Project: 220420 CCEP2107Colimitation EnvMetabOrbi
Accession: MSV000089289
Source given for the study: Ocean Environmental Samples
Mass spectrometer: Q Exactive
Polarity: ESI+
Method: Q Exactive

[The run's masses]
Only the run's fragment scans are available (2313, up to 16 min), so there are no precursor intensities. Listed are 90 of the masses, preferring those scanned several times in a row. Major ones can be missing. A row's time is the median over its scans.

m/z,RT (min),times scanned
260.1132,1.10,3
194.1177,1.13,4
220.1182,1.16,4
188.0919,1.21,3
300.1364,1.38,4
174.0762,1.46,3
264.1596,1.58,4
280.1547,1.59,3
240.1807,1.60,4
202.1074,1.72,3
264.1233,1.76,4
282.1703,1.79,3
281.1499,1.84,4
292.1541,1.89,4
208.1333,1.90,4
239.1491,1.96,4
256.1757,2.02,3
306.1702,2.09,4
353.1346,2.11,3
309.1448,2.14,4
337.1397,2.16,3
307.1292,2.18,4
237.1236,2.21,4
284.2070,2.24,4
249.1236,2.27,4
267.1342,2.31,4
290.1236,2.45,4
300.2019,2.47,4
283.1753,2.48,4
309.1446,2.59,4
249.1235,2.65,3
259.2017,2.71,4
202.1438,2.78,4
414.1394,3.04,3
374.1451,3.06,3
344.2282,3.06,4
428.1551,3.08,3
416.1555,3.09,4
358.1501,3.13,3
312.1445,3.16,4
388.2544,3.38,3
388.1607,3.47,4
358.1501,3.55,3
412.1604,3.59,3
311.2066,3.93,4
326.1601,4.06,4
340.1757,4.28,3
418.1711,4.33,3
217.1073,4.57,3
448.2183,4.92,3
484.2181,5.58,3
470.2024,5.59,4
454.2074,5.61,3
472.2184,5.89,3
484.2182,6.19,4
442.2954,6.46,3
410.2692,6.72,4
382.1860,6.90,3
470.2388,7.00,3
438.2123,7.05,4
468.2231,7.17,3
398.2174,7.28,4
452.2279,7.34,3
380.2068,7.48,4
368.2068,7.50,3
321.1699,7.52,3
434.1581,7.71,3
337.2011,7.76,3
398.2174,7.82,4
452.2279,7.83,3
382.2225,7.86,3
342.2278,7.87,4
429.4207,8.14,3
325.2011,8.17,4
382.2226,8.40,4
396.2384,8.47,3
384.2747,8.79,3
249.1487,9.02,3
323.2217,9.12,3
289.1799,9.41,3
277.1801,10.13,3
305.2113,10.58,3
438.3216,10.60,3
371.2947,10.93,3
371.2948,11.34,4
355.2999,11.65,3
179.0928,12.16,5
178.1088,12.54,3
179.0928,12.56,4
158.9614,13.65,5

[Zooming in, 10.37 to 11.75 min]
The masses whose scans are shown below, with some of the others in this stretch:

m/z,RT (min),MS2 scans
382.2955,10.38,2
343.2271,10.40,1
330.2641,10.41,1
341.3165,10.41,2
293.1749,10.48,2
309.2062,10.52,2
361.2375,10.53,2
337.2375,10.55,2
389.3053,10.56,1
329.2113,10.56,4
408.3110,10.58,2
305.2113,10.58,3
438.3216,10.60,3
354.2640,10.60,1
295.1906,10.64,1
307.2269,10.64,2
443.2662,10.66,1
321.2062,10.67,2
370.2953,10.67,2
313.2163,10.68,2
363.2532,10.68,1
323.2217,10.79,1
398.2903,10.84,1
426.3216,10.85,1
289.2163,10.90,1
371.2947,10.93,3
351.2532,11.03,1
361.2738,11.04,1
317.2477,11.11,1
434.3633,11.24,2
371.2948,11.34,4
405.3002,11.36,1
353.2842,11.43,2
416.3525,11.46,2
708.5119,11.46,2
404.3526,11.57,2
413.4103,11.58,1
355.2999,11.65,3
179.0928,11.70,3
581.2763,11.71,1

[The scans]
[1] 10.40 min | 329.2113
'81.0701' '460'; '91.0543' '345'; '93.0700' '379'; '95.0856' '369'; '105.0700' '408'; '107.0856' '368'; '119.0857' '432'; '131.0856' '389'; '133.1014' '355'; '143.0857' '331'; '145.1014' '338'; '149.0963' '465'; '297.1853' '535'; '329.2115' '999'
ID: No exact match. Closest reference: 4-Androsten-11beta-ol-3,17-dione, CC12CC(O)C3C(CCC4=CC(=O)CCC43C)C1CCC2=O ([M+H]+ 303.1955), shifted by +26.0157 (+C2H2). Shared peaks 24, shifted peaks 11. Likely C21H28O3, observed as [M+H]+. The scaffold is a hypothesis.
Peak assignments: 81.0701 C6H9+; 91.0543 C7H7+; 93.0700 C7H9+; 95.0856 C7H11+; 105.0700 C8H9+; 107.0856 C8H11+; 119.0857 C9H11+; 131.0856 C10H11+; 133.1014 C10H13+; 143.0857 C11H11+; 145.1014 C11H13+; 149.0963 C10H13O+; 329.2115 C21H29O3+ (precursor)

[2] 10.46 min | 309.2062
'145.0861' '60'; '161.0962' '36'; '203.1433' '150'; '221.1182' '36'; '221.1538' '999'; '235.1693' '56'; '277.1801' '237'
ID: Composition C18H29O4+; not identified further.
Peak assignments: 145.0861 C7H13O3+; 203.1433 C14H19O+; 221.1538 C14H21O2+ (C4H8O2 lost); 235.1693 C15H23O2+ (C3H6O2 lost); 277.1801 C17H25O3+ (CH4O lost)

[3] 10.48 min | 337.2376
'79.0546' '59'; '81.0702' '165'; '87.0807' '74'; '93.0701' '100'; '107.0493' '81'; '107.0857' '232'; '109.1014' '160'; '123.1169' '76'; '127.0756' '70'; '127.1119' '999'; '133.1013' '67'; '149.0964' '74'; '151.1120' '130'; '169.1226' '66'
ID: Composition C20H33O4+; not identified further.
Peak assignments: 79.0546 C6H7+; 81.0702 C6H9+; 87.0807 C5H11O+; 93.0701 C7H9+; 107.0493 C7H7O+; 107.0857 C8H11+; 109.1014 C8H13+; 123.1169 C9H15+; 127.0756 C7H11O2+; 127.1119 C8H15O+; 133.1013 C10H13+; 149.0964 C10H13O+; 151.1120 C10H15O+; 169.1226 C10H17O2+

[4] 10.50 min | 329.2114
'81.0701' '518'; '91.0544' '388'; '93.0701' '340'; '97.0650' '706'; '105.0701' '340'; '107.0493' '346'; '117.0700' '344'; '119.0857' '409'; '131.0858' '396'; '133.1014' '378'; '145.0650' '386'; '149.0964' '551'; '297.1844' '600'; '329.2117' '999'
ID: Composition C21H29O3+; not identified further.
Peak assignments: 81.0701 C6H9+; 91.0544 C7H7+; 93.0701 C7H9+; 97.0650 C6H9O+; 105.0701 C8H9+; 107.0493 C7H7O+; 117.0700 C9H9+; 119.0857 C9H11+; 131.0858 C10H11+; 133.1014 C10H13+; 145.0650 C10H9O+; 149.0964 C10H13O+; 297.1844 C20H25O2+ (CH4O lost); 329.2117 C21H29O3+ (precursor)

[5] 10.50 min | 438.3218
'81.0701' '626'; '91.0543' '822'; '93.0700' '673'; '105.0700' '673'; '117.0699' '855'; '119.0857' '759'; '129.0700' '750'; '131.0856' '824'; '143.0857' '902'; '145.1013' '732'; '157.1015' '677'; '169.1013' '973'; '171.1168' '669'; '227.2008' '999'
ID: Composition C25H44NO5+; not identified further.
Peak assignments: 81.0701 C6H9+; 91.0543 C7H7+; 93.0700 C7H9+; 105.0700 C8H9+; 117.0699 C9H9+; 119.0857 C9H11+; 129.0700 C10H9+; 131.0856 C10H11+; 143.0857 C11H11+; 145.1013 C11H13+; 157.1015 C12H13+; 169.1013 C13H13+; 171.1168 C13H15+; 227.2008 C14H27O2+

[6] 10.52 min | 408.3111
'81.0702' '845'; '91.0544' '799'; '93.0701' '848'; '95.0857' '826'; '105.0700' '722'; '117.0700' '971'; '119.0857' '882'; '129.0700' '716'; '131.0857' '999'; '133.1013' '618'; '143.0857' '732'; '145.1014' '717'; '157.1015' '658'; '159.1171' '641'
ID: C24H42NO4+; most likely C24H38O4 as [M+NH4]+. No structure assigned.
Peak assignments: 81.0702 C6H9+; 91.0544 C7H7+; 93.0701 C7H9+; 95.0857 C7H11+; 105.0700 C8H9+; 117.0700 C9H9+; 119.0857 C9H11+; 129.0700 C10H9+; 131.0857 C10H11+; 133.1013 C10H13+; 143.0857 C11H11+; 145.1014 C11H13+; 157.1015 C12H13+; 159.1171 C12H15+

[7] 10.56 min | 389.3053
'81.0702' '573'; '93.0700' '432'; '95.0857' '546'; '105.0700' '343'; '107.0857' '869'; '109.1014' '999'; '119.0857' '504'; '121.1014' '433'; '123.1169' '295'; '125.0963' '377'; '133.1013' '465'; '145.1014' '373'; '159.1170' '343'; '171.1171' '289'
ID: Composition C25H41O3+; not identified further.
Peak assignments: 81.0702 C6H9+; 93.0700 C7H9+; 95.0857 C7H11+; 105.0700 C8H9+; 107.0857 C8H11+; 109.1014 C8H13+; 119.0857 C9H11+; 121.1014 C9H13+; 123.1169 C9H15+; 125.0963 C8H13O+; 133.1013 C10H13+; 145.1014 C11H13+; 159.1170 C12H15+; 171.1171 C13H15+

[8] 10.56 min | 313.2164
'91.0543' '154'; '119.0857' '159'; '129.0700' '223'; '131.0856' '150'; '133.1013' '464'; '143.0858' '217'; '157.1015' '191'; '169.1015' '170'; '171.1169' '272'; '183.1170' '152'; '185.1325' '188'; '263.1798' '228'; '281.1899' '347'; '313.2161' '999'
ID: Composition C21H29O2+; not identified further.
Peak assignments: 91.0543 C7H7+; 119.0857 C9H11+; 129.0700 C10H9+; 131.0856 C10H11+; 133.1013 C10H13+; 143.0858 C11H11+; 157.1015 C12H13+; 169.1015 C13H13+; 171.1169 C13H15+; 183.1170 C14H15+; 185.1325 C14H17+; 263.1798 C20H23+; 281.1899 C20H25O+ (CH4O lost); 313.2161 C21H29O2+ (precursor)

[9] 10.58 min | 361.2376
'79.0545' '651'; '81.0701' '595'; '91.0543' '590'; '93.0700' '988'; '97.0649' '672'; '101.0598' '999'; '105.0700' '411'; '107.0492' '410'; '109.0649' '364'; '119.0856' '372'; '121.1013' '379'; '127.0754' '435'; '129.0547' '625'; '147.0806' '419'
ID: Composition C22H33O4+; not identified further.
Peak assignments: 79.0545 C6H7+; 81.0701 C6H9+; 91.0543 C7H7+; 93.0700 C7H9+; 97.0649 C6H9O+; 101.0598 C5H9O2+; 105.0700 C8H9+; 107.0492 C7H7O+; 109.0649 C7H9O+; 119.0856 C9H11+; 121.1013 C9H13+; 127.0754 C7H11O2+; 129.0547 C6H9O3+; 147.0806 C10H11O+

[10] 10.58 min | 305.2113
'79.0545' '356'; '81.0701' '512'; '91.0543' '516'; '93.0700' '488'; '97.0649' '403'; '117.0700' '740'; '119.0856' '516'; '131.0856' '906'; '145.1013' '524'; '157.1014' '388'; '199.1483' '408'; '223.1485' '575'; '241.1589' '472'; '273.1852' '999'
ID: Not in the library, but it fragments like 4-Androsten-11beta-ol-3,17-dione (CC12CC(O)C3C(CCC4=CC(=O)CCC43C)C1CCC2=O) offset by +2.0157 = +H2. 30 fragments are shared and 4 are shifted. So [M+H]+ of C19H28O3. The scaffold is a hypothesis.
Peak assignments: 79.0545 C6H7+; 81.0701 C6H9+; 91.0543 C7H7+; 93.0700 C7H9+; 97.0649 C6H9O+; 117.0700 C9H9+; 119.0856 C9H11+; 131.0856 C10H11+; 145.1013 C11H13+; 157.1014 C12H13+; 199.1483 C15H19+

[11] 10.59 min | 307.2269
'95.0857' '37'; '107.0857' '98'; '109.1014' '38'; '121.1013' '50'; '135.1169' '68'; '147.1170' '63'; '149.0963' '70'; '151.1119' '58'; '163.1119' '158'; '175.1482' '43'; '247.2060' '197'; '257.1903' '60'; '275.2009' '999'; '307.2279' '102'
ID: C19H31O3+; most likely C19H30O3 as [M+H]+. No structure assigned.
Peak assignments: 107.0857 C8H11+; 121.1013 C9H13+; 135.1169 C10H15+; 147.1170 C11H15+; 149.0963 C10H13O+; 151.1119 C10H15O+; 163.1119 C11H15O+; 175.1482 C13H19+; 247.2060 C17H27O+ (C2H4O2 lost); 257.1903 C18H25O+; 275.2009 C18H27O2+ (CH4O lost); 307.2279 C19H31O3+ (precursor)

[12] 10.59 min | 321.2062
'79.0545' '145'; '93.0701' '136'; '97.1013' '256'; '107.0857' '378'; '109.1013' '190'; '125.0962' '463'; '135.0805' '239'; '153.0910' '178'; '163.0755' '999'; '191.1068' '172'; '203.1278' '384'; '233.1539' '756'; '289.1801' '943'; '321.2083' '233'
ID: Composition C19H29O4+; not identified further.
Peak assignments: 79.0545 C6H7+; 93.0701 C7H9+; 97.1013 C7H13+; 107.0857 C8H11+; 109.1013 C8H13+; 125.0962 C8H13O+; 135.0805 C9H11O+; 153.0910 C9H13O2+; 163.0755 C10H11O2+; 191.1068 C12H15O2+; 203.1278 C10H19O4+; 233.1539 C15H21O2+ (C4H8O2 lost); 289.1801 C18H25O3+ (CH4O lost); 321.2083 C19H29O4+ (precursor)

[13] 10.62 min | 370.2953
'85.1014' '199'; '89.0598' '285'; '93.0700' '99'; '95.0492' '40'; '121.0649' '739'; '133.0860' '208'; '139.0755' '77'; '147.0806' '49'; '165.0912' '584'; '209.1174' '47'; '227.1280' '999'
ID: C21H40NO4+; most likely C21H36O4 as [M+NH4]+. No structure assigned. Likely class: Phenol ethers.
Possible structures for C21H36O4 [M+NH4]+ (probability): CCCCCCC(C)(C)c1ccc(OCCOCCOCCO)cc1 (0.29); not listed (0.71)
Peak assignments: 85.1014 C6H13+; 93.0700 C7H9+; 95.0492 C6H7O+; 121.0649 C8H9O+; 139.0755 C8H11O2+; 147.0806 C10H11O+; 165.0912 C10H13O2+; 227.1280 C12H19O4+

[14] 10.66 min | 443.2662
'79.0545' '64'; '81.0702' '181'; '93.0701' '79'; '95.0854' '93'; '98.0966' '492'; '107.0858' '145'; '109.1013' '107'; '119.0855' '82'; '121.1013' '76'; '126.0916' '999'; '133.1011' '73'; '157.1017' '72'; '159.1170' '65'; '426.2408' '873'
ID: Precursor loses NH3 to 426.2408. Low-mass fragments fit 159.1170 C12H15+, 157.1017 C12H13+, 133.1011 C10H13+, 126.0916 C7H12NO+, 121.1013 C9H13+, 119.0855 C9H11+, 109.1013 C8H13+, 107.0858 C8H11+, 98.0966 C6H12N+, 95.0854 C7H11+, 93.0701 C7H9+, 81.0702 C6H9+, 79.0545 C6H7+. Formula candidates: C27H36N2NaO2+, score 0.12. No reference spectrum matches.

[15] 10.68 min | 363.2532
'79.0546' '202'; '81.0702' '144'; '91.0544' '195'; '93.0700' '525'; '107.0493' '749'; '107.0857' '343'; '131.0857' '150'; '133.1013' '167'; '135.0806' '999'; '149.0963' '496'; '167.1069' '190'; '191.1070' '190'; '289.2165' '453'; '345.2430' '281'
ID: Composition C22H35O4+; not identified further.
Peak assignments: 79.0546 C6H7+; 81.0702 C6H9+; 91.0544 C7H7+; 93.0700 C7H9+; 107.0493 C7H7O+; 107.0857 C8H11+; 131.0857 C10H11+; 133.1013 C10H13+; 135.0806 C9H11O+; 149.0963 C10H13O+; 167.1069 C10H15O2+; 191.1070 C12H15O2+; 289.2165 C19H29O2+ (C3H6O2 lost); 345.2430 C22H33O3+ (H2O lost)

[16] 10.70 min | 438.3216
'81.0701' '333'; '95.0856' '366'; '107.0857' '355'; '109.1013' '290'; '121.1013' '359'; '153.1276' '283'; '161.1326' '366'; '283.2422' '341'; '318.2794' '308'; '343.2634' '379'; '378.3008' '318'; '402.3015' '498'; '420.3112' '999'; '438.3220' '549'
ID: Composition C25H44NO5+; not identified further.
Peak assignments: 81.0701 C6H9+; 95.0856 C7H11+; 107.0857 C8H11+; 109.1013 C8H13+; 121.1013 C9H13+; 153.1276 C10H17O+; 161.1326 C12H17+; 318.2794 C21H36NO+; 343.2634 C23H35O2+; 378.3008 C23H40NO3+ (C2H4O2 lost); 402.3015 C25H40NO3+ (2 H2O lost); 420.3112 C25H42NO4+ (H2O lost); 438.3220 C25H44NO5+ (precursor)

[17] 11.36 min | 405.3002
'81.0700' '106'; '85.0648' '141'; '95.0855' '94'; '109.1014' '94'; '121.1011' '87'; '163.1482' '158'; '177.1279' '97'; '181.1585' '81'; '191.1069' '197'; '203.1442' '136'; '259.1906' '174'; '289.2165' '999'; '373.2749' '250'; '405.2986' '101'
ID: C25H41O4+; most likely C25H40O4 as [M+H]+. No structure assigned.
Peak assignments: 81.0700 C6H9+; 85.0648 C5H9O+; 95.0855 C7H11+; 109.1014 C8H13+; 121.1011 C9H13+; 163.1482 C12H19+; 177.1279 C12H17O+; 181.1585 C12H21O+; 191.1069 C12H15O2+; 203.1442 C14H19O+; 259.1906 C14H27O4+; 289.2165 C19H29O2+; 373.2749 C24H37O3+ (CH4O lost); 405.2986 C25H41O4+ (precursor)

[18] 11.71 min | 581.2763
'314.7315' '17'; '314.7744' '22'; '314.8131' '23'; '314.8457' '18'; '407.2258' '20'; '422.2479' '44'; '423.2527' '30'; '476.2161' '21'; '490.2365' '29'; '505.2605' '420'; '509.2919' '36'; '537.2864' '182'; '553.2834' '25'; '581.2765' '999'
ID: C34H37N4O5+; most likely C34H36N4O5 as [M+H]+. No structure assigned. Likely class: Tetrapyrroles and derivatives.
Possible structures for C34H36N4O5 [M+H]+ (probability): C=CC1=C(C)c2cc3nc(c4c5[nH]c(cc6[nH]c(cc1n2)C(C)C6CC)c(C)c5C(=O)OC4=O)C(CCC(=O)OC)C3C (0.41); C=Cc1c2[nH]c(c1C)C=C1NC(=C3c4[nH]c(c(C)c4C(=O)C3C(=O)O)C=c3[nH]c(c(C)c3CC)=C2)C(CCC(=O)O)C1C (0.08); not listed (0.51)
Peak assignments: 422.2479 C30H32NO+; 505.2605 C32H33N4O2+ (C2H4O3 lost); 509.2919 C32H37N4O2+ (C2O3 lost); 537.2864 C33H37N4O3+ (CO2 lost); 581.2765 C34H37N4O5+ (precursor)

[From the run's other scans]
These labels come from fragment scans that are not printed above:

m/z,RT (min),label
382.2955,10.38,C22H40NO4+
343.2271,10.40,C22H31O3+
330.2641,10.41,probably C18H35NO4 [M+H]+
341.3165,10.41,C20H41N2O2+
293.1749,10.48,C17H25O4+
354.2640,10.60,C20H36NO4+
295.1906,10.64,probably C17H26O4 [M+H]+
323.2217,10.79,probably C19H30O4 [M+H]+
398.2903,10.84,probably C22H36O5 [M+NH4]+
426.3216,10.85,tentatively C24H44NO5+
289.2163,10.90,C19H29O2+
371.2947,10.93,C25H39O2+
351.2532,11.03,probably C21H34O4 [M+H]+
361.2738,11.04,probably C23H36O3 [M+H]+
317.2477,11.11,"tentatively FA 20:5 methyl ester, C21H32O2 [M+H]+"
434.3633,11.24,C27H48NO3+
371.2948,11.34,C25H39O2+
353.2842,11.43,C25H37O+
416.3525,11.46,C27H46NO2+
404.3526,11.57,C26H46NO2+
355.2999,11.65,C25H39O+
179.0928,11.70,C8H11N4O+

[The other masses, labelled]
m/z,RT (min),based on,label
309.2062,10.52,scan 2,C18H29O4+
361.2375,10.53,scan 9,C22H33O4+
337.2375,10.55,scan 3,C20H33O4+
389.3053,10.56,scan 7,C25H41O3+
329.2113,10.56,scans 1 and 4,probably C21H28O3 [M+H]+
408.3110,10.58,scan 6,probably C24H38O4 [M+NH4]+
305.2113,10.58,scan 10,probably C19H28O3 [M+H]+
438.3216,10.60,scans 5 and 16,C25H44NO5+
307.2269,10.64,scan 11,probably C19H30O3 [M+H]+
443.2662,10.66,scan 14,unknown
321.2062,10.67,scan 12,C19H29O4+
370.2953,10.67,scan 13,probably C21H36O4 [M+NH4]+
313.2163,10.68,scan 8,C21H29O2+
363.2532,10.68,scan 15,C22H35O4+
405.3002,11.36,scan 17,probably C25H40O4 [M+H]+
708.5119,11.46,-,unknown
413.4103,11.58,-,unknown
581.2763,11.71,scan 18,probably C34H36N4O5 [M+H]+